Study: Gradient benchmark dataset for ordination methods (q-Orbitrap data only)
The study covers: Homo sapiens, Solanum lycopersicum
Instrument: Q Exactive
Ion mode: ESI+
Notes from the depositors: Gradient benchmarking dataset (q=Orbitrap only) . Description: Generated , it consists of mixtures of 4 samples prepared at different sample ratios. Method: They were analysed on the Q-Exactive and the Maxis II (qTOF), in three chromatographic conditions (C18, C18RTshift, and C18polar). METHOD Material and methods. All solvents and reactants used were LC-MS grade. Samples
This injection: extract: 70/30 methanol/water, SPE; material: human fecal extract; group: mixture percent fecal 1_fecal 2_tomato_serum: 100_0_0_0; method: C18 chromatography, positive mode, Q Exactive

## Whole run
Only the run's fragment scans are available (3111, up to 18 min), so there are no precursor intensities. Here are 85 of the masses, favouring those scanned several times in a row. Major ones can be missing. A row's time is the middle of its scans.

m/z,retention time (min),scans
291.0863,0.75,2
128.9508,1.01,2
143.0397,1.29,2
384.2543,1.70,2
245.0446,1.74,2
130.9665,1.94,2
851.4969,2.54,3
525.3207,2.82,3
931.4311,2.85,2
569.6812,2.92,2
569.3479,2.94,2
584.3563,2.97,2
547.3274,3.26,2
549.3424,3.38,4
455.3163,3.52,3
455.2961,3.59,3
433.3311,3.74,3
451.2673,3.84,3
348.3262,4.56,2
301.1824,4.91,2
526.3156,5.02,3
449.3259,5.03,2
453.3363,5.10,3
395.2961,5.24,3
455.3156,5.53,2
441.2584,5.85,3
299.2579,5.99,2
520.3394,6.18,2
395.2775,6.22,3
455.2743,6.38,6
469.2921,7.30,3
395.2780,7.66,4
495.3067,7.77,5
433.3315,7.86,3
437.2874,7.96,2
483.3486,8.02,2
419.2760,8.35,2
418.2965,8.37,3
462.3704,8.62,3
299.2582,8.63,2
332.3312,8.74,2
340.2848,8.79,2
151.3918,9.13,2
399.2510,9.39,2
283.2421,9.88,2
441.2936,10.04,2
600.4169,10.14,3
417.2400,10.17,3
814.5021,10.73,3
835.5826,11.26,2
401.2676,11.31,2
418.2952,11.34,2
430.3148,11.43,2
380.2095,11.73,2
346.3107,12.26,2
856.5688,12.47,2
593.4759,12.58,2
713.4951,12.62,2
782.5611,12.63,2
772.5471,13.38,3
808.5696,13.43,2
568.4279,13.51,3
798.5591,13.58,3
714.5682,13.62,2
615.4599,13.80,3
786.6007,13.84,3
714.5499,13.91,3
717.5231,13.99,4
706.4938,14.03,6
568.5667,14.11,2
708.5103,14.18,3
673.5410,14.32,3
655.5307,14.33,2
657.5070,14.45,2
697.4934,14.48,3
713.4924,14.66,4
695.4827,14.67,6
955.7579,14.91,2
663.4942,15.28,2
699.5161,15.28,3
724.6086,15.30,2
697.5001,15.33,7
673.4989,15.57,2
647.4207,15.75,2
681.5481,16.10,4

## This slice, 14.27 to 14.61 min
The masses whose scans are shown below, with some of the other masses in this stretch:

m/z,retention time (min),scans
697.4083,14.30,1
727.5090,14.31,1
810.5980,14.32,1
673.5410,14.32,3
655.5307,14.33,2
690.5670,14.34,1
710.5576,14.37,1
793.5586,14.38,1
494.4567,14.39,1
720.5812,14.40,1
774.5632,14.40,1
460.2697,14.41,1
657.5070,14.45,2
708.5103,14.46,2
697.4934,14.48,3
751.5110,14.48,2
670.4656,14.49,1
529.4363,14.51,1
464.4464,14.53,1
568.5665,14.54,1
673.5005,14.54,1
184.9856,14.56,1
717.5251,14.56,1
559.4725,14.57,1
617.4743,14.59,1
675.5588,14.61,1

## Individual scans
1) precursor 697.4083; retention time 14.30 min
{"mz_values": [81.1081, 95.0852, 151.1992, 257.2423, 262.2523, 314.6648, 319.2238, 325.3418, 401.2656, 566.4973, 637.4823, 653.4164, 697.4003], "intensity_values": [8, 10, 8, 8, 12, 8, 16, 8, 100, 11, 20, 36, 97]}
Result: Neutral losses: CO2 to 653.4164. By mass alone: 95.0852 C7H11+.

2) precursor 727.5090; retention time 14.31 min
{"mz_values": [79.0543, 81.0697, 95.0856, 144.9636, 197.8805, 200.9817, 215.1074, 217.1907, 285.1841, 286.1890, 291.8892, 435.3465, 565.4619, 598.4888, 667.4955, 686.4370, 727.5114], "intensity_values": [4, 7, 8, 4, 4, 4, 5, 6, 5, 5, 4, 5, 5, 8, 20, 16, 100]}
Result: By mass alone: 95.0856 C7H11+, 81.0697 C6H9+, 79.0543 C6H7+.

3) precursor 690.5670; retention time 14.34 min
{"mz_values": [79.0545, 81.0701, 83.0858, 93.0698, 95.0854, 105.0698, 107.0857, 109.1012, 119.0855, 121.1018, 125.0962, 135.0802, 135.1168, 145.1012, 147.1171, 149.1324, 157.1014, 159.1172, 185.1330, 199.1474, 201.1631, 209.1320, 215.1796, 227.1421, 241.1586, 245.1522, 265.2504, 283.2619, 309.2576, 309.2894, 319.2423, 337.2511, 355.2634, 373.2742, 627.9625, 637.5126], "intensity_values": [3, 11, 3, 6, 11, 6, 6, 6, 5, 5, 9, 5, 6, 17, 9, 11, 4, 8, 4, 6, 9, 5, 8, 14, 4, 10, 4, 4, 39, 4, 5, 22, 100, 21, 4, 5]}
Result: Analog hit: *OC1CCC2(C)C(CCC3C2CC(=O)C2(C)C(C(C)CCC(=O)O)CCC32)C1 with * = one 18:1 acyl chain | [M+NH4]+ | delta +18.0106 | +H2O. (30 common, 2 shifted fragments) That gives C42H76NO6+. Treat the relationship as a lead only.
Fragment ions: 373.2742 C24H37O3+; 355.2634 C24H35O2+; 319.2423 C24H31+; 309.2576 C23H33+; 241.1586 C17H21O+; 227.1421 C16H19O+; 215.1796 C16H23+; 209.1320 C16H17+; 201.1631 C15H21+; 199.1474 C15H19+; 185.1330 C14H17+; 159.1172 C12H15+; 157.1014 C12H13+; 149.1324 C11H17+; 147.1171 C11H15+; 145.1012 C11H13+; 135.0802 C9H11O+; 125.0962 C8H13O+; 119.0855 C9H11+; 109.1012 C8H13+; 107.0857 C8H11+; 105.0698 C8H9+; 95.0854 C7H11+; 93.0698 C7H9+; 81.0701 C6H9+

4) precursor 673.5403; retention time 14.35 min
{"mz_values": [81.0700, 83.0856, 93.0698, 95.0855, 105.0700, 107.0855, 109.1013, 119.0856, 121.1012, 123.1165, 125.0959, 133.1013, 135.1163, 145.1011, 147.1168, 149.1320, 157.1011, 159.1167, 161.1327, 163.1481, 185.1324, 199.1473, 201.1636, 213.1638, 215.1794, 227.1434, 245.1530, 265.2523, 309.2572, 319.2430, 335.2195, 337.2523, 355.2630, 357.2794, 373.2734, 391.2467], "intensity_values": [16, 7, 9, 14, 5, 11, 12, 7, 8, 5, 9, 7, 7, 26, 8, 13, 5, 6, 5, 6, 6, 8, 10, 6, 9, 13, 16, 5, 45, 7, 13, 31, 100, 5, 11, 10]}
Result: Ion C42H73O6+, likely [M+H]+ of C42H72O6; structure open. Likely class: Steroids and steroid derivatives.
Candidates for C42H72O6 [M+H]+, with the chance of each: CCCCCCC(O)CCCCCCCCCCC(=O)OC1CCC2(C)C(CCC3C2CC(=O)C2(C)C(C(C)CCC(=O)O)CCC32)C1 (in silico), p=0.09; CCCCCCCCC=CCCCCCCCC(=O)OC1CCC2(C)C(C1)CC(O)C1C2CC(O)C2(C)C(C(C)CCC(=O)O)CCC12, p=0.03; something else, p=0.88
Fragment ions: 391.2467 C23H35O5+; 373.2734 C24H37O3+; 357.2794 C24H37O2+; 355.2630 C24H35O2+; 337.2523 C24H33O+; 319.2430 C24H31+; 309.2572 C23H33+; 265.2523 C18H33O+; 245.1530 C16H21O2+; 227.1434 C16H19O+; 215.1794 C16H23+; 213.1638 C16H21+; 201.1636 C15H21+; 199.1473 C15H19+; 185.1324 C14H17+; 163.1481 C12H19+; 161.1327 C12H17+; 159.1167 C12H15+; 157.1011 C12H13+; 149.1320 C11H17+; 147.1168 C11H15+; 145.1011 C11H13+; 125.0959 C8H13O+; 119.0856 C9H11+; 109.1013 C8H13+; 107.0855 C8H11+; 105.0700 C8H9+; 95.0855 C7H11+; 93.0698 C7H9+; 83.0856 C6H11+; 81.0700 C6H9+

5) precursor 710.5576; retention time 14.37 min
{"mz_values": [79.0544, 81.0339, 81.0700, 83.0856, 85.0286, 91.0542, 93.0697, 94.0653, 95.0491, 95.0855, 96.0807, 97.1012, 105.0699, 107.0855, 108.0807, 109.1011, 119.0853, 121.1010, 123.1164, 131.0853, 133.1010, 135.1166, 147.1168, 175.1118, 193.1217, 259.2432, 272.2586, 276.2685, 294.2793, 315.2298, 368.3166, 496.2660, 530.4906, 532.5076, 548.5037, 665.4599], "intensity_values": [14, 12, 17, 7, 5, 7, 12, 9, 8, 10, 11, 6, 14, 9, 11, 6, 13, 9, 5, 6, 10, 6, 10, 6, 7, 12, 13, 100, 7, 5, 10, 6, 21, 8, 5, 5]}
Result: Ion formula C41H76NO8+; adduct and structure open.
Fragment ions: 548.5037 C35H66NO3+ (loss of C6H10O5); 532.5076 C35H66NO2+ (loss of C6H10O6); 368.3166 C22H42NO3+; 294.2793 C19H36NO+; 276.2685 C19H34N+; 272.2586 C16H34NO2+; 193.1217 C12H17O2+; 175.1118 C12H15O+; 147.1168 C11H15+; 131.0853 C10H11+; 119.0853 C9H11+; 109.1011 C8H13+; 108.0807 C7H10N+; 107.0855 C8H11+; 105.0699 C8H9+; 97.1012 C7H13+; 96.0807 C6H10N+; 95.0855 C7H11+; 95.0491 C6H7O+; 94.0653 C6H8N+; 93.0697 C7H9+; 91.0542 C7H7+; 85.0286 C4H5O2+; 83.0856 C6H11+; 81.0700 C6H9+; 81.0339 C5H5O+; 79.0544 C6H7+

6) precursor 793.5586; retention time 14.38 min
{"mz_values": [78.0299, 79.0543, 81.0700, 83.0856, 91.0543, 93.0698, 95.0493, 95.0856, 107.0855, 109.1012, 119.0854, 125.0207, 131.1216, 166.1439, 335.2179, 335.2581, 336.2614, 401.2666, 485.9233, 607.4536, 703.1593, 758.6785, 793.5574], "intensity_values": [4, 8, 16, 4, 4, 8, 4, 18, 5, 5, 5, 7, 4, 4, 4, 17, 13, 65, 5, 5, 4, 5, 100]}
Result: By mass alone: 119.0854 C9H11+, 109.1012 C8H13+, 107.0855 C8H11+, 95.0856 C7H11+, 95.0493 C6H7O+, 93.0698 C7H9+, 91.0543 C7H7+, 83.0856 C6H11+, 81.0700 C6H9+, 79.0543 C6H7+.

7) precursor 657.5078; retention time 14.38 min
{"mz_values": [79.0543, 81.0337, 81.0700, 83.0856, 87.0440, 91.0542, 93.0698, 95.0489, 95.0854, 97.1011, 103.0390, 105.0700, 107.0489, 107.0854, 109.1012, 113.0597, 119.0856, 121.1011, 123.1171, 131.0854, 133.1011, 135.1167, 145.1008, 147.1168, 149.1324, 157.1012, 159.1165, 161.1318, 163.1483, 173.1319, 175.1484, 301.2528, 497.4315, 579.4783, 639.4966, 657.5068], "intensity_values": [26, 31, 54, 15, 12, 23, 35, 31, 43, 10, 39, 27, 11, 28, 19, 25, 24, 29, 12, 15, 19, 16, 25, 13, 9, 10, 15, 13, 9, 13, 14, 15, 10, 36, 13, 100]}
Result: Best formula C41H68O6 as [M+H]+; not identified further.
Fragment ions: 657.5068 C41H69O6+ (precursor); 639.4966 C41H67O5+ (loss of H2O); 579.4783 C39H63O3+ (loss of C2H6O3); 301.2528 C21H33O+; 175.1484 C13H19+; 173.1319 C13H17+; 163.1483 C12H19+; 161.1318 C12H17+; 159.1165 C12H15+; 157.1012 C12H13+; 149.1324 C11H17+; 147.1168 C11H15+; 145.1008 C11H13+; 131.0854 C10H11+; 119.0856 C9H11+; 113.0597 C6H9O2+; 109.1012 C8H13+; 107.0854 C8H11+; 107.0489 C7H7O+; 105.0700 C8H9+; 103.0390 C4H7O3+; 97.1011 C7H13+; 95.0854 C7H11+; 95.0489 C6H7O+; 93.0698 C7H9+; 91.0542 C7H7+; 87.0440 C4H7O2+; 83.0856 C6H11+; 81.0700 C6H9+; 81.0337 C5H5O+; 79.0543 C6H7+

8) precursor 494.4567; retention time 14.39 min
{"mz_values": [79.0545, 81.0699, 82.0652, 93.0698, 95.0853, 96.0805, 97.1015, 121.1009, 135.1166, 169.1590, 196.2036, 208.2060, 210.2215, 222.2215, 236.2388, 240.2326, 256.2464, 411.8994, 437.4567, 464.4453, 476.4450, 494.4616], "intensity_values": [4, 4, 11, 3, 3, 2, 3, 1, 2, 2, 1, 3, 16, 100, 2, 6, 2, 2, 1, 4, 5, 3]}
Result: Tentatively the lipid Cer 31:2;O2 (C31H59NO3, [M+H]+).
Fragment ions: 494.4616 C31H60NO3+ (precursor); 476.4450 C31H58NO2+ (loss of H2O); 464.4453 C30H58NO2+ (loss of CH2O); 240.2326 C15H30NO+; 222.2215 C15H28N+; 210.2215 C14H28N+; 82.0652 C5H8N+; 81.0699 C6H9+; 79.0545 C6H7+

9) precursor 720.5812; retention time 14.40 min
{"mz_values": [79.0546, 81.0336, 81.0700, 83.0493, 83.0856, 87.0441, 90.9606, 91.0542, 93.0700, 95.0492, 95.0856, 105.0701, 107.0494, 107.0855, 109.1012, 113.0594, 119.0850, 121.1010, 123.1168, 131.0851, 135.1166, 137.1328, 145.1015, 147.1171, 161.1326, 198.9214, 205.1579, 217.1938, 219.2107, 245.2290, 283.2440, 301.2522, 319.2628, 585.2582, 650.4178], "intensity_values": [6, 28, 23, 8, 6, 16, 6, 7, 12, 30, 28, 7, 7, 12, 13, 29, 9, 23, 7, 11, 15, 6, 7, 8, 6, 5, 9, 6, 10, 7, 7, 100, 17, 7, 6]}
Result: By mass alone: 161.1326 C12H17+, 147.1171 C11H15+, 145.1015 C11H13+, 137.1328 C10H17+, 131.0851 C10H11+, 119.0850 C9H11+, 113.0594 C6H9O2+, 109.1012 C8H13+, 107.0855 C8H11+, 107.0494 C7H7O+, 105.0701 C8H9+, 95.0856 C7H11+, 95.0492 C6H7O+, 93.0700 C7H9+, 91.0542 C7H7+, 87.0441 C4H7O2+, 83.0856 C6H11+, 83.0493 C5H7O+, 81.0700 C6H9+, 81.0336 C5H5O+, 79.0546 C6H7+. Ranked ion formulas (unconfirmed): C40H82NO7S+, score 0.12.

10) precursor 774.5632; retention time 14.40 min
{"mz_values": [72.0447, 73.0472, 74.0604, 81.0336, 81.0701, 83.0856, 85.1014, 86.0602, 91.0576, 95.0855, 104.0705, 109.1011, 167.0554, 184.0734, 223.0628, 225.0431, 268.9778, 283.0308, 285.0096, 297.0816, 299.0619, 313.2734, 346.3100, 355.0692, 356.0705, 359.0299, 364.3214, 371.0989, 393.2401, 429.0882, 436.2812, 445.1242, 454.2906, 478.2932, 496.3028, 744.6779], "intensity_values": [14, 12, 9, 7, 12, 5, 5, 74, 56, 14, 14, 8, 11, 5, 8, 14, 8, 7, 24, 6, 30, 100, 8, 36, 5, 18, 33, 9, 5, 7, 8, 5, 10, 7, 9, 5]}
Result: By mass alone: 109.1011 C8H13+, 104.0705 C4H10NO2+, 95.0855 C7H11+, 86.0602 C4H8NO+, 85.1014 C6H13+, 83.0856 C6H11+, 81.0701 C6H9+, 81.0336 C5H5O+, 74.0604 C3H8NO+, 72.0447 C3H6NO+.

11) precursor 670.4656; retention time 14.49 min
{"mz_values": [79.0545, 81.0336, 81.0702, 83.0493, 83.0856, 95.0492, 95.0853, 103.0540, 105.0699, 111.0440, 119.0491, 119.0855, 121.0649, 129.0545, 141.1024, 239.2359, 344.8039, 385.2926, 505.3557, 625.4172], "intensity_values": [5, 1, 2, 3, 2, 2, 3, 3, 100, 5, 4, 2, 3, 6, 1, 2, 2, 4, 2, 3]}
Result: By mass alone: 129.0545 C6H9O3+, 105.0699 C8H9+, 79.0545 C6H7+. Ranked ion formulas (unconfirmed): C35H64N3O9+, score 0.10.

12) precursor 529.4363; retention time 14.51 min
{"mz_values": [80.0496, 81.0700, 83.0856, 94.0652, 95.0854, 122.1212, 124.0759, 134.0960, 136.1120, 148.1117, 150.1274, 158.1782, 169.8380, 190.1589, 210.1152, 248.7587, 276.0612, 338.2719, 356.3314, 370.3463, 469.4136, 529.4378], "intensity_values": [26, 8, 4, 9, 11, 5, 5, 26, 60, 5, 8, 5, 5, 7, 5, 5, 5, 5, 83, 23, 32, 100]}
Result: Ion formula C33H57N2O3+; adduct and structure open. Likely class: Carboxylic acids and derivatives.
Fragment ions: 529.4378 C33H57N2O3+ (precursor); 469.4136 C31H53N2O+ (loss of C2H4O2); 370.3463 C26H44N+ (loss of C7H13NO3); 356.3314 C25H42N+ (loss of C8H15NO3); 190.1589 C13H20N+; 150.1274 C10H16N+; 148.1117 C10H14N+; 136.1120 C9H14N+; 134.0960 C9H12N+; 124.0759 C7H10NO+; 95.0854 C7H11+; 94.0652 C6H8N+; 83.0856 C6H11+; 81.0700 C6H9+; 80.0496 C5H6N+

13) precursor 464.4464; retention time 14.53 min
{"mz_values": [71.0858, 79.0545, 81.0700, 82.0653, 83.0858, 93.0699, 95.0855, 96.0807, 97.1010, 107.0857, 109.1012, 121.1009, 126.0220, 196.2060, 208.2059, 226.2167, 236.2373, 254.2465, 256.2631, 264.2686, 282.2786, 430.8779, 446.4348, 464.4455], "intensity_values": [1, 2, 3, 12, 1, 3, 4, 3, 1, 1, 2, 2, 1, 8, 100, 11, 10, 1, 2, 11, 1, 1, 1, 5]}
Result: Ion C30H58NO2+, likely [M+H-H2O]+ of C30H59NO3; structure open.
Fragment ions: 464.4455 C30H58NO2+ (precursor); 264.2686 C18H34N+; 236.2373 C16H30N+; 226.2167 C14H28NO+; 208.2059 C14H26N+; 196.2060 C13H26N+; 82.0653 C5H8N+

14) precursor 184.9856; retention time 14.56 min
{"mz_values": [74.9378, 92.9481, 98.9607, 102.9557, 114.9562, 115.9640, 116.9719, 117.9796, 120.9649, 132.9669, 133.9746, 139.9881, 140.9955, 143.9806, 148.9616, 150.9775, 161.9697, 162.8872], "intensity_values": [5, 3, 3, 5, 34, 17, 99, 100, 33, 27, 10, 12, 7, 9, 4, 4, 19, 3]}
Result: Reads as inorganic or metal-containing ion.

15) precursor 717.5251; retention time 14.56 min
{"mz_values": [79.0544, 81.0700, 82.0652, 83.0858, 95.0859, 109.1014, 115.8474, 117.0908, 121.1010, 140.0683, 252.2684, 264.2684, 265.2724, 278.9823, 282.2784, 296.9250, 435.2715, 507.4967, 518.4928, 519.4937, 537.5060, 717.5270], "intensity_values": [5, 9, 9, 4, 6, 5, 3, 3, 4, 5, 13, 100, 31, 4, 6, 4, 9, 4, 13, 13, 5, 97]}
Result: By mass alone: 95.0859 C7H11+, 82.0652 C5H8N+, 81.0700 C6H9+, 79.0544 C6H7+.

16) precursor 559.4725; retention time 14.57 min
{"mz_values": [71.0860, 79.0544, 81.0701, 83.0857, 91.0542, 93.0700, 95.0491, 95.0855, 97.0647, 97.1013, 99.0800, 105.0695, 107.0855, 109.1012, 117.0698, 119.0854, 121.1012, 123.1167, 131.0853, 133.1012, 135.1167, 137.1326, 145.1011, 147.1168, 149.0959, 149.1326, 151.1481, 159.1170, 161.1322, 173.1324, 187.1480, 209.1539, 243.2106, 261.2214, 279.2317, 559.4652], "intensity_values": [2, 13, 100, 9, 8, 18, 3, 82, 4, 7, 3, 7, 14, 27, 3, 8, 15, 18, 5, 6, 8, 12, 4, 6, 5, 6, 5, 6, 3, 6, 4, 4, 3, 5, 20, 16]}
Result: Best ion formula, uncertain: C36H63O4+.
Fragment ions: 559.4652 C36H63O4+ (precursor); 279.2317 C18H31O2+; 261.2214 C18H29O+; 187.1480 C14H19+; 173.1324 C13H17+; 159.1170 C12H15+; 151.1481 C11H19+; 149.1326 C11H17+; 149.0959 C10H13O+; 147.1168 C11H15+; 145.1011 C11H13+; 137.1326 C10H17+; 131.0853 C10H11+; 119.0854 C9H11+; 109.1012 C8H13+; 107.0855 C8H11+; 105.0695 C8H9+; 97.1013 C7H13+; 95.0855 C7H11+; 93.0700 C7H9+; 91.0542 C7H7+; 83.0857 C6H11+; 81.0701 C6H9+; 79.0544 C6H7+

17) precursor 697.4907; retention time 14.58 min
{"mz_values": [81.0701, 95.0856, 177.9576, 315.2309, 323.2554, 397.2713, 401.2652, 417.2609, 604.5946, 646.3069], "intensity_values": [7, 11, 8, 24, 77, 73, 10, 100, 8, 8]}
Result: By mass alone: 95.0856 C7H11+, 81.0701 C6H9+.

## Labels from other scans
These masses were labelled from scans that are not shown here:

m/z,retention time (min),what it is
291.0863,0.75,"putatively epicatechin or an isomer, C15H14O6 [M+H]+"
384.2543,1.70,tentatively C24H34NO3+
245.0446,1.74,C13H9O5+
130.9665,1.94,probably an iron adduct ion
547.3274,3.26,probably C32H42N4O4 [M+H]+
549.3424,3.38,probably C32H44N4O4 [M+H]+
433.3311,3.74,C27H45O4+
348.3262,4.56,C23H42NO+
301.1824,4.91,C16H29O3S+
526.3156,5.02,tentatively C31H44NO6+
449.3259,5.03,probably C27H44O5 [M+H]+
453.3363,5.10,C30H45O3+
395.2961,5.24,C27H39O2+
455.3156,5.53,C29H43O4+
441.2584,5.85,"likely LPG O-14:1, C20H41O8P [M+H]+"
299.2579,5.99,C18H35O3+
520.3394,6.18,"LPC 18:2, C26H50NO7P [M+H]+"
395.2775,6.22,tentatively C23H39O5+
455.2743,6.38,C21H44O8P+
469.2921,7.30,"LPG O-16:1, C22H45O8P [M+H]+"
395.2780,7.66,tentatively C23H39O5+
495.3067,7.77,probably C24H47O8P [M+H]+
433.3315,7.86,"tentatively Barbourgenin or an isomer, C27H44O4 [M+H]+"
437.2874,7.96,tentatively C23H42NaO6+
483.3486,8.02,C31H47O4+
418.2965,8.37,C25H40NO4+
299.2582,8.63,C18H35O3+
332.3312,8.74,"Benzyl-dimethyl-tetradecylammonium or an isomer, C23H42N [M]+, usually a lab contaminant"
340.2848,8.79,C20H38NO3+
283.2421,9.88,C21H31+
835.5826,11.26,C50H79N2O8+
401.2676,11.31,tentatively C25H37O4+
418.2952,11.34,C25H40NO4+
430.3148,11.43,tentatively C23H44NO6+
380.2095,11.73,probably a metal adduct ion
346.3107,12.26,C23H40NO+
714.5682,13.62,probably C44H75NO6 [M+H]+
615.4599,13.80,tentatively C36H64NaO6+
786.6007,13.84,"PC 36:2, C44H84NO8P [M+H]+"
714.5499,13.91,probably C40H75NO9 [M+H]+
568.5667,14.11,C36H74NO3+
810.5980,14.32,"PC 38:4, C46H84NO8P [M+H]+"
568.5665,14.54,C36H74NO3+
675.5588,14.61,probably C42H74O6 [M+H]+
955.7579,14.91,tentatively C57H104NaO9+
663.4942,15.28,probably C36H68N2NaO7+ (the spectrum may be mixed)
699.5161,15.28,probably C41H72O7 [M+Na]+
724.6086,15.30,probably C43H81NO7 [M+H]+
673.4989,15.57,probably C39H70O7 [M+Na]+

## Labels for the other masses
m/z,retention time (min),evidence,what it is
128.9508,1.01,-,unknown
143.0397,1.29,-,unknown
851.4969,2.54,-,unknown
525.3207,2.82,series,"likely an ethoxylated polymer, in a series with steps of C2H4O"
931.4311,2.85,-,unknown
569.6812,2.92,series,"likely an ethoxylated polymer, in a series with steps of C2H4O"
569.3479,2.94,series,"likely an ethoxylated polymer, in a series with steps of C2H4O"
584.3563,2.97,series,"likely an ethoxylated polymer, in a series with steps of C2H4O"
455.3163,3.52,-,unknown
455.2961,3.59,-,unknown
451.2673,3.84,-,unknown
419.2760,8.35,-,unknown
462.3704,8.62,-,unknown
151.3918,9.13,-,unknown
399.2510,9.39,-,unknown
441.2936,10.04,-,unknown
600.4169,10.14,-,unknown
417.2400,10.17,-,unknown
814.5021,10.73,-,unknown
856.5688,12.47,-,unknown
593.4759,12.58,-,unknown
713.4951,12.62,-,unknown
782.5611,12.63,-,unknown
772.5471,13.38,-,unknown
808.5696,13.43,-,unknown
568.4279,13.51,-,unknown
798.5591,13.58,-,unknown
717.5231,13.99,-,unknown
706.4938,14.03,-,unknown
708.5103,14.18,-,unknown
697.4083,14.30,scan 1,unknown
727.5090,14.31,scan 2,unknown
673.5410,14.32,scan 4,probably C42H72O6 [M+H]+
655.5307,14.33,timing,probably [M+H-H2O]+ of the molecule that gives 673.5410 (C42H72O6)
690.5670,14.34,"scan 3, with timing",probably [M+NH4]+ of the molecule that gives 673.5410 (C42H72O6)
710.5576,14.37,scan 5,C41H76NO8+
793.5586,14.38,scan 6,unknown
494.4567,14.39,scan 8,"tentatively Cer 31:2;O2, C31H59NO3 [M+H]+"
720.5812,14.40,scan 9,unknown
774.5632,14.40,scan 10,unknown
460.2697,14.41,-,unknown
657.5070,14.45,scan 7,probably C41H68O6 [M+H]+
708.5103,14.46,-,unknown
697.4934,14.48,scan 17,unknown
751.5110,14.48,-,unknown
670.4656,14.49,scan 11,unknown
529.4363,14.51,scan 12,C33H57N2O3+
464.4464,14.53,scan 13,probably C30H59NO3 [M+H-H2O]+
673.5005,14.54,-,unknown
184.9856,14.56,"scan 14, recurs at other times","probably an inorganic or metal-containing ion (perhaps background, or a peak's tail)"
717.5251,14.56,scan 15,unknown
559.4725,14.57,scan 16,tentatively C36H63O4+
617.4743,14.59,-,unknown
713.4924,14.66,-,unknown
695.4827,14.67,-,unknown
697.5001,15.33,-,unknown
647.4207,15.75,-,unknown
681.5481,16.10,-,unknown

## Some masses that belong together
- At 14.32 min, 3 masses probably come from one molecule, C42H72O6: 673.5410 [M+H]+, 690.5670 [M+NH4]+ and 655.5307 [M+H-H2O]+.